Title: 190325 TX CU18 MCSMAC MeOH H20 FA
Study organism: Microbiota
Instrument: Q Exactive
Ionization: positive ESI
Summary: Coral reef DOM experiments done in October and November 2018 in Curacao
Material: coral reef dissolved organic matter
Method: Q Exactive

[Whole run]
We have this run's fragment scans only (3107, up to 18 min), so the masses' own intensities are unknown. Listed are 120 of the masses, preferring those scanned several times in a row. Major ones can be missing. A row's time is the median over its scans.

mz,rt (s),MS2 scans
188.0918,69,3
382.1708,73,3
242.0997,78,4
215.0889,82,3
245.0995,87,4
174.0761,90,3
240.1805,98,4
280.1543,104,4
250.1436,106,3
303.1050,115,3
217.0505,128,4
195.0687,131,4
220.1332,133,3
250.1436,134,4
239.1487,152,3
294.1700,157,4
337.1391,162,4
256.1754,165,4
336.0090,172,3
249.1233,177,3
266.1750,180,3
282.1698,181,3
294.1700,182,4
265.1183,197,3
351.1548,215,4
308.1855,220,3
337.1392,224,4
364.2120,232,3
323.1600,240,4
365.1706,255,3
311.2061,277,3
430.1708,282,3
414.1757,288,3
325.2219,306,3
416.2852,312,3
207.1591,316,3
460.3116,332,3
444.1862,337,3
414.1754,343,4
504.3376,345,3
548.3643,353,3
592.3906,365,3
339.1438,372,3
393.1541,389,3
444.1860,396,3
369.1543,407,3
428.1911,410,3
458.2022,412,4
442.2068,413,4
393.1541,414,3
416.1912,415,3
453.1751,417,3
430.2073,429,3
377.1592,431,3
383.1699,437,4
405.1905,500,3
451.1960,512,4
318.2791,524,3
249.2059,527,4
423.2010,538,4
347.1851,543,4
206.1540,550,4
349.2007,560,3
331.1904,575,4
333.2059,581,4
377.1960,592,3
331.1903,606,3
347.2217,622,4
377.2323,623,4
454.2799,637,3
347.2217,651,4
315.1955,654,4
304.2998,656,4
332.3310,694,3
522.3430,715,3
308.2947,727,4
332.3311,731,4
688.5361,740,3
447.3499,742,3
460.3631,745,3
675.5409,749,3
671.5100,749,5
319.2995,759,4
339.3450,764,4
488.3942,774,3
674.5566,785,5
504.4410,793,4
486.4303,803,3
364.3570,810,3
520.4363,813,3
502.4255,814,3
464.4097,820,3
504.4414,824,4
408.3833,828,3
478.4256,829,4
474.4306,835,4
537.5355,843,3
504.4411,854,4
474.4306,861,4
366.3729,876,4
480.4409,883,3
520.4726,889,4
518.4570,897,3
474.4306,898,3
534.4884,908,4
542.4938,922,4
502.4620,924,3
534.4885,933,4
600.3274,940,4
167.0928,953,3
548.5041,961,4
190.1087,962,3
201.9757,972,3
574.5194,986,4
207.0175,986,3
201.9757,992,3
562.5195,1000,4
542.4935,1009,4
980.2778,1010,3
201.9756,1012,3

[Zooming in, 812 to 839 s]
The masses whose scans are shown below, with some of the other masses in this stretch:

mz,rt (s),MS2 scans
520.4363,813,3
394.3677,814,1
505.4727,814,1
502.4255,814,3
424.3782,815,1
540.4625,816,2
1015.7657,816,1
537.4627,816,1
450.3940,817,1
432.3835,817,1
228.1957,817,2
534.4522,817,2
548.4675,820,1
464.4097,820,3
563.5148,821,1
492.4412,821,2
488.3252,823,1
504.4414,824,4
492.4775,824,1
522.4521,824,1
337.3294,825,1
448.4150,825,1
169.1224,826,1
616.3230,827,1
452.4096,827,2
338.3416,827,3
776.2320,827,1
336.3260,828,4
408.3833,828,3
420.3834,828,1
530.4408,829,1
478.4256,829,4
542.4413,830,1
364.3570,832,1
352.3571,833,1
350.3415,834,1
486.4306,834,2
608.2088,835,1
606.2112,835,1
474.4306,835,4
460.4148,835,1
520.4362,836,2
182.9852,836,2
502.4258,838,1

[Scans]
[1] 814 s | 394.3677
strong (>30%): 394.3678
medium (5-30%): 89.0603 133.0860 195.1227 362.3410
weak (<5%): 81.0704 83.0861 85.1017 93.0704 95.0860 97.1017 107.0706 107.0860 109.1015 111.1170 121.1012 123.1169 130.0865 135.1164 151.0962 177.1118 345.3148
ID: Fragments with one fitting formula: 133.0860 C6H13O3+, 95.0860 C7H11+, 89.0603 C4H9O2+, 83.0861 C6H11+, 81.0704 C6H9+.

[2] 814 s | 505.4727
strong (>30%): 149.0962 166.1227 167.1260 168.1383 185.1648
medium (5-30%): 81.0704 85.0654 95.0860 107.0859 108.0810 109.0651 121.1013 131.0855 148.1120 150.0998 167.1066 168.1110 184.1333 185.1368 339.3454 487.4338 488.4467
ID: Ion formula probably C32H61N2O2+. Another ion of the same compound would help confirm this. Estimated probability 0.88.

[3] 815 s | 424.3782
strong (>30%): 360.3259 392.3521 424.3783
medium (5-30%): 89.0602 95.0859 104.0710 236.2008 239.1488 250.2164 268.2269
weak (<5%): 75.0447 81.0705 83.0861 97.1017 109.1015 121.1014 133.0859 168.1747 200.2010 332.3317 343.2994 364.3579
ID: Neutral losses: CH4O to 392.3521. Fragments: 392.3521 C25H46NO2+, 360.3259 C24H42NO+, 104.0710 C4H10NO2+. Ion C26H50NO3+, likely [M+H]+ of C26H49NO3; structure open. Estimated probability 0.83.

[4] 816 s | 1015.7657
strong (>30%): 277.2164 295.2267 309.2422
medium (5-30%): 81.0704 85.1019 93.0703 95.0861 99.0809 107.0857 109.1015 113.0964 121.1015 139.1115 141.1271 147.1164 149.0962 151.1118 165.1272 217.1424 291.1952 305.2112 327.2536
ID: Fragments with one fitting formula: 121.1015 C9H13+, 113.0964 C7H13O+, 99.0809 C6H11O+, 95.0861 C7H11+, 81.0704 C6H9+.

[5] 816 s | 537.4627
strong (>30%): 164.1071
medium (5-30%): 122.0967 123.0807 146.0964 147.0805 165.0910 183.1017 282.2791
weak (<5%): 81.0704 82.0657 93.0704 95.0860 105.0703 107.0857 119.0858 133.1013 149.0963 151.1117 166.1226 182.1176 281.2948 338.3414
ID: Ranked ion formulas (unconfirmed): C32H61N2O4+ 0.90. If C32H61N2O4+: fragment formulas: 282.2791 C18H36NO+, 183.1017 C10H15O3+, 165.0910 C10H13O2+, 164.1071 C10H14NO+, 147.0805 C10H11O+, 123.0807 C8H11O+.

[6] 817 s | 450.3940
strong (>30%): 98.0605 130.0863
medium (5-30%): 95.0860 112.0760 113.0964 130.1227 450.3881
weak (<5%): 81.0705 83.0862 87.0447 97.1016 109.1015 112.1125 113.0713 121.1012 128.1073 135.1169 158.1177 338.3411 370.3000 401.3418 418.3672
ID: Ion C28H52NO3+, likely [M+H]+ of C28H51NO3; structure open. Estimated probability 0.83.

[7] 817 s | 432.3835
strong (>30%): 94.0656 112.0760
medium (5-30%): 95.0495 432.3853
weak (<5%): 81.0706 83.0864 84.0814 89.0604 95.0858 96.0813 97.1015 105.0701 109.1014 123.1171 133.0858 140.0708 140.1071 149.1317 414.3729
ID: Assigned ions: 112.0760 C6H10NO+, 95.0495 C6H7O+, 94.0656 C6H8N+. Ion formula probably C28H50NO2+. Estimated probability 0.80.

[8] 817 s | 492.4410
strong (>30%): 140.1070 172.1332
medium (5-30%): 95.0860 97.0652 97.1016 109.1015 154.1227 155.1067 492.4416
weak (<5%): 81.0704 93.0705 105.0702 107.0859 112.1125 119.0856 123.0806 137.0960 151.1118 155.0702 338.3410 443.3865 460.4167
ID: Fragment formulas: 172.1332 C9H18NO2+, 155.1067 C9H15O2+, 140.1070 C8H14NO+, 109.1015 C8H13+, 97.0652 C6H9O+, 95.0860 C7H11+. Ion C31H58NO3+, likely [M+H]+ of C31H57NO3; structure open. Estimated probability 0.74.

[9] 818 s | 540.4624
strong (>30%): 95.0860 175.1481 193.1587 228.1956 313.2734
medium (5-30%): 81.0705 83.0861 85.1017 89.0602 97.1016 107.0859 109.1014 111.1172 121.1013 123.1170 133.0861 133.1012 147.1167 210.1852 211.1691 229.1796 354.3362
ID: Fragment formulas: 228.1956 C13H26NO2+, 95.0860 C7H11+. Ion formula probably C32H62NO5+. Estimated probability 0.65.

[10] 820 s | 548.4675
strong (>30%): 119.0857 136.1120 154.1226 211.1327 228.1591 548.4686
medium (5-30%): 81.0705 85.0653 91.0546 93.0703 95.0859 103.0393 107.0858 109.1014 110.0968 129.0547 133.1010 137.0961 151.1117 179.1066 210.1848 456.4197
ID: Peaks explained: 228.1591 C12H22NO3+, 211.1327 C12H19O3+, 154.1226 C9H16NO+, 136.1120 C9H14N+, 119.0857 C9H11+, 93.0703 C7H9+. Ion formula probably C34H62NO4+. Estimated probability 0.74.

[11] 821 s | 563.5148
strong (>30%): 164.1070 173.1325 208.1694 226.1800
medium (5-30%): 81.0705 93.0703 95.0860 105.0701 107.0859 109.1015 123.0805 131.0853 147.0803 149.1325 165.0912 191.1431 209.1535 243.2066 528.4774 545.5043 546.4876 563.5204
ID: Fragments with one fitting formula: 173.1325 C13H17+, 164.1070 C10H14NO+, 107.0859 C8H11+, 95.0860 C7H11+, 81.0705 C6H9+.

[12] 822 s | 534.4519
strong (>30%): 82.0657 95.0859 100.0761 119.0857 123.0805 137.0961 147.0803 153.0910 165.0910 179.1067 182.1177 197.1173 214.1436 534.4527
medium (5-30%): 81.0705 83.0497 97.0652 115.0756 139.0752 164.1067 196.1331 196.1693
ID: Assigned product ions: 197.1173 C11H17O3+, 165.0910 C10H13O2+, 137.0961 C9H13O+, 123.0805 C8H11O+, 95.0859 C7H11+, 82.0657 C5H8N+. Ion formula probably C33H60NO4+. Estimated probability 0.84.

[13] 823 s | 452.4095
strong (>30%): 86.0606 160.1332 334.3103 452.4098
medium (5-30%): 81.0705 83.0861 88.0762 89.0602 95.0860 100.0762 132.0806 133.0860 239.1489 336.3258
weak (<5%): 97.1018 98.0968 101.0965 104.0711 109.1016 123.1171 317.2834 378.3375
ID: Assigned product ions: 334.3103 C22H40NO+, 160.1332 C8H18NO2+, 86.0606 C4H8NO+. Composition C28H54NO3+; not identified further. Estimated probability 1.00. Likely class: Organooxygen compounds.

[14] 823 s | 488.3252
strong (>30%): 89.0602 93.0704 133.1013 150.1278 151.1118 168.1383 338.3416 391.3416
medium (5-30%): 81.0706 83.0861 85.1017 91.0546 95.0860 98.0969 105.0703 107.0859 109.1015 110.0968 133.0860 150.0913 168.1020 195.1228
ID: Fragments with one fitting formula: 168.1383 C10H18NO+, 151.1118 C10H15O+, 133.1013 C10H13+, 93.0704 C7H9+, 89.0602 C4H9O2+.

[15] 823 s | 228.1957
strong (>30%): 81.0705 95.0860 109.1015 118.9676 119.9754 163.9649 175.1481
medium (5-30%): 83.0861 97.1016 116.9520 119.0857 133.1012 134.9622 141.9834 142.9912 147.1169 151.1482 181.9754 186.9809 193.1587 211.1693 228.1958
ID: Neutral losses: H2O + NH3 to 193.1587. Assigned product ions: 193.1587 C13H21O+, 175.1481 C13H19+, 109.1015 C8H13+, 95.0860 C7H11+, 83.0861 C6H11+, 81.0705 C6H9+. Composition C13H26NO2+; not identified further. Estimated probability 0.99.

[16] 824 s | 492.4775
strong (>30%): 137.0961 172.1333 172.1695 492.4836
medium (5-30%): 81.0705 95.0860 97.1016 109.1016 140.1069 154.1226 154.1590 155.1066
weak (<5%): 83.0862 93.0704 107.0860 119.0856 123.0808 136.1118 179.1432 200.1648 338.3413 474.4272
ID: Fragments: 172.1695 C10H22NO+, 172.1333 C9H18NO2+. Ion formula probably C32H62NO2+. Estimated probability 0.76.

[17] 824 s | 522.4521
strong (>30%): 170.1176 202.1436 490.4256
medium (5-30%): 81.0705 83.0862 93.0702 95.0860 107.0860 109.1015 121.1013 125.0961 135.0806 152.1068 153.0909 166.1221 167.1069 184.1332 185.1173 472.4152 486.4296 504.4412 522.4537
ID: Assigned product ions: 490.4256 C31H56NO3+, 202.1436 C10H20NO3+, 170.1176 C9H16NO2+, 153.0909 C9H13O2+, 152.1068 C9H14NO+, 109.1015 C8H13+. Ion formula probably C32H60NO4+. Estimated probability 0.54.

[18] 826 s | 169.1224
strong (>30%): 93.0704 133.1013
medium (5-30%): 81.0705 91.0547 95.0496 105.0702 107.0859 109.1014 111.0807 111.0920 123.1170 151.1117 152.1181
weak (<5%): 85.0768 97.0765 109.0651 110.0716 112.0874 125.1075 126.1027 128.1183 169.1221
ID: Assigned ions: 133.1013 C10H13+, 111.0807 C7H11O+, 93.0704 C7H9+. Ion C10H17O2+, likely [M+H]+ of C10H16O2; structure open. Estimated probability 0.92.

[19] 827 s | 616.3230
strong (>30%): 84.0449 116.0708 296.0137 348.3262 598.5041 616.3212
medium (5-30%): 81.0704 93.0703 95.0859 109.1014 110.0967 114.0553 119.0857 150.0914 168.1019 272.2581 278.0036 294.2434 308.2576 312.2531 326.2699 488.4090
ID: Fragments with one fitting formula: 116.0708 C5H10NO2+, 114.0553 C5H8NO2+, 95.0859 C7H11+, 84.0449 C4H6NO+, 81.0704 C6H9+.

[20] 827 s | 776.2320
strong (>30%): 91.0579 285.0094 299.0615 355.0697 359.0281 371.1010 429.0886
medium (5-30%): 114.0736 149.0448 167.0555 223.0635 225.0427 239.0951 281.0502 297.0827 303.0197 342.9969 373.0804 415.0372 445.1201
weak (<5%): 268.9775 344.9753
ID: Reads as siloxane background ion. Estimated probability 0.95.

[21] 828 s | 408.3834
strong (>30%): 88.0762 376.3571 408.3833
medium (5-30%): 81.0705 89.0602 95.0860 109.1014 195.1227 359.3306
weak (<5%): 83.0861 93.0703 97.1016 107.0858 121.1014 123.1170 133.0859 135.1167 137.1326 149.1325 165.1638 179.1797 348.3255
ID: Neutral losses: CH4O to 376.3571. Peaks explained: 376.3571 C25H46NO+, 359.3306 C25H43O+, 88.0762 C4H10NO+. Ion formula probably C26H50NO2+. Estimated probability 0.80.

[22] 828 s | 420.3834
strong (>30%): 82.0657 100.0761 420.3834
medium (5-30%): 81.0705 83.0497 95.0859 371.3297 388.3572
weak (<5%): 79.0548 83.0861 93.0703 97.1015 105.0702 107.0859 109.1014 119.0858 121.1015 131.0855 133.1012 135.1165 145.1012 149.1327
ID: Assigned product ions: 388.3572 C26H46NO+, 100.0761 C5H10NO+, 82.0657 C5H8N+. Ion formula probably C27H50NO2+. Estimated probability 0.85.

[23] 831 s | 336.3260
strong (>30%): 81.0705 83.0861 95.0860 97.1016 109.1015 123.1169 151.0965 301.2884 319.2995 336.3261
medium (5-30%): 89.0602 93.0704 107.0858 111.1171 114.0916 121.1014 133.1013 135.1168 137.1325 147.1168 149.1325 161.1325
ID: Fragments: 319.2995 C22H39O+, 95.0860 C7H11+, 81.0705 C6H9+. Ion C22H42NO+, likely [M+H]+ of C22H41NO; structure open. Estimated probability 0.95.

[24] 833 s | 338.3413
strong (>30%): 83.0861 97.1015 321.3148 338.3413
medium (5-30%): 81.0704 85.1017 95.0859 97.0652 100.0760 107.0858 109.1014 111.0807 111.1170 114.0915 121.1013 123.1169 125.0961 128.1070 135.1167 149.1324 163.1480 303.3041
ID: Assigned ions: 97.1015 C7H13+, 83.0861 C6H11+. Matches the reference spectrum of FA 22:1 amide: C22H43NO, ion [M+H]+. Class: fatty acid amide.

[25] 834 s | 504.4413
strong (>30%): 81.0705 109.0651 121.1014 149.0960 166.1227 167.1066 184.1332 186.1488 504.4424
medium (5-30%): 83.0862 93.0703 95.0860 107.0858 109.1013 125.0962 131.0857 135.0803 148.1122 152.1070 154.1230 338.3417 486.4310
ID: Assigned ions: 184.1332 C10H18NO2+, 166.1227 C10H16NO+, 149.0960 C10H13O+. Composition C32H58NO3+; not identified further. Estimated probability 0.98.

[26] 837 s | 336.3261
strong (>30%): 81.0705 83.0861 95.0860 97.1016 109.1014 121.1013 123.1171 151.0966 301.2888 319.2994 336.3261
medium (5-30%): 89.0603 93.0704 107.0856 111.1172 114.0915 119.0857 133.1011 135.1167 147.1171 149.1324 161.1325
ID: Assigned ions: 319.2994 C22H39O+, 95.0860 C7H11+, 81.0705 C6H9+. Composition C22H42NO+; not identified further. Estimated probability 0.99.

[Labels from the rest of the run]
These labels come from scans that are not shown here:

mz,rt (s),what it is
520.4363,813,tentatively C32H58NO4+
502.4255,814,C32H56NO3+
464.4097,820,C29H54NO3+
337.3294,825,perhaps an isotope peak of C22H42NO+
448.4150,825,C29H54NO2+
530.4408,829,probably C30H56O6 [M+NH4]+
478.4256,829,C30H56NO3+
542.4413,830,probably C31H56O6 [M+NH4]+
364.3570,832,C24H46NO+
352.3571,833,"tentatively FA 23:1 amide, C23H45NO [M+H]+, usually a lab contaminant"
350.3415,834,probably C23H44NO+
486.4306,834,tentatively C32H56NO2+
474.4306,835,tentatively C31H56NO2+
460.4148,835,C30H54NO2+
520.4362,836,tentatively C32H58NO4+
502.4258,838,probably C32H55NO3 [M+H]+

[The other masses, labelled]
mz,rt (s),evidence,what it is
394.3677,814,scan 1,unknown
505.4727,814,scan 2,tentatively C32H61N2O2+
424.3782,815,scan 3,probably C26H49NO3 [M+H]+
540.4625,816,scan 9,tentatively C32H62NO5+
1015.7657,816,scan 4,unknown
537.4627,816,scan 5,unknown
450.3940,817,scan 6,probably C28H51NO3 [M+H]+
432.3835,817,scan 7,tentatively C28H50NO2+
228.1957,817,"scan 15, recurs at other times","C13H26NO2+ (perhaps background, or a peak's tail)"
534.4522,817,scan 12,tentatively C33H60NO4+
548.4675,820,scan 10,tentatively C34H62NO4+
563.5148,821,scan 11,unknown
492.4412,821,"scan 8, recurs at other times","probably C31H57NO3 [M+H]+ (perhaps background, or a peak's tail)"
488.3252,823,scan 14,unknown
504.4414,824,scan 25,C32H58NO3+
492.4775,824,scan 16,tentatively C32H62NO2+
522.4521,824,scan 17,tentatively C32H60NO4+
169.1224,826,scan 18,probably C10H16O2 [M+H]+
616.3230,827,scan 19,unknown
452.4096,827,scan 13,C28H54NO3+
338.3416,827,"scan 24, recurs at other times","putatively FA 22:1 amide, C22H43NO [M+H]+, usually a lab contaminant (perhaps background, or a peak's tail)"
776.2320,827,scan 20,probably a siloxane background ion
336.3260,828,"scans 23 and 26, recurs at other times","probably C22H41NO [M+H]+ (perhaps background, or a peak's tail)"
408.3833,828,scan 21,tentatively C26H50NO2+
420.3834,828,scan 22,tentatively C27H50NO2+
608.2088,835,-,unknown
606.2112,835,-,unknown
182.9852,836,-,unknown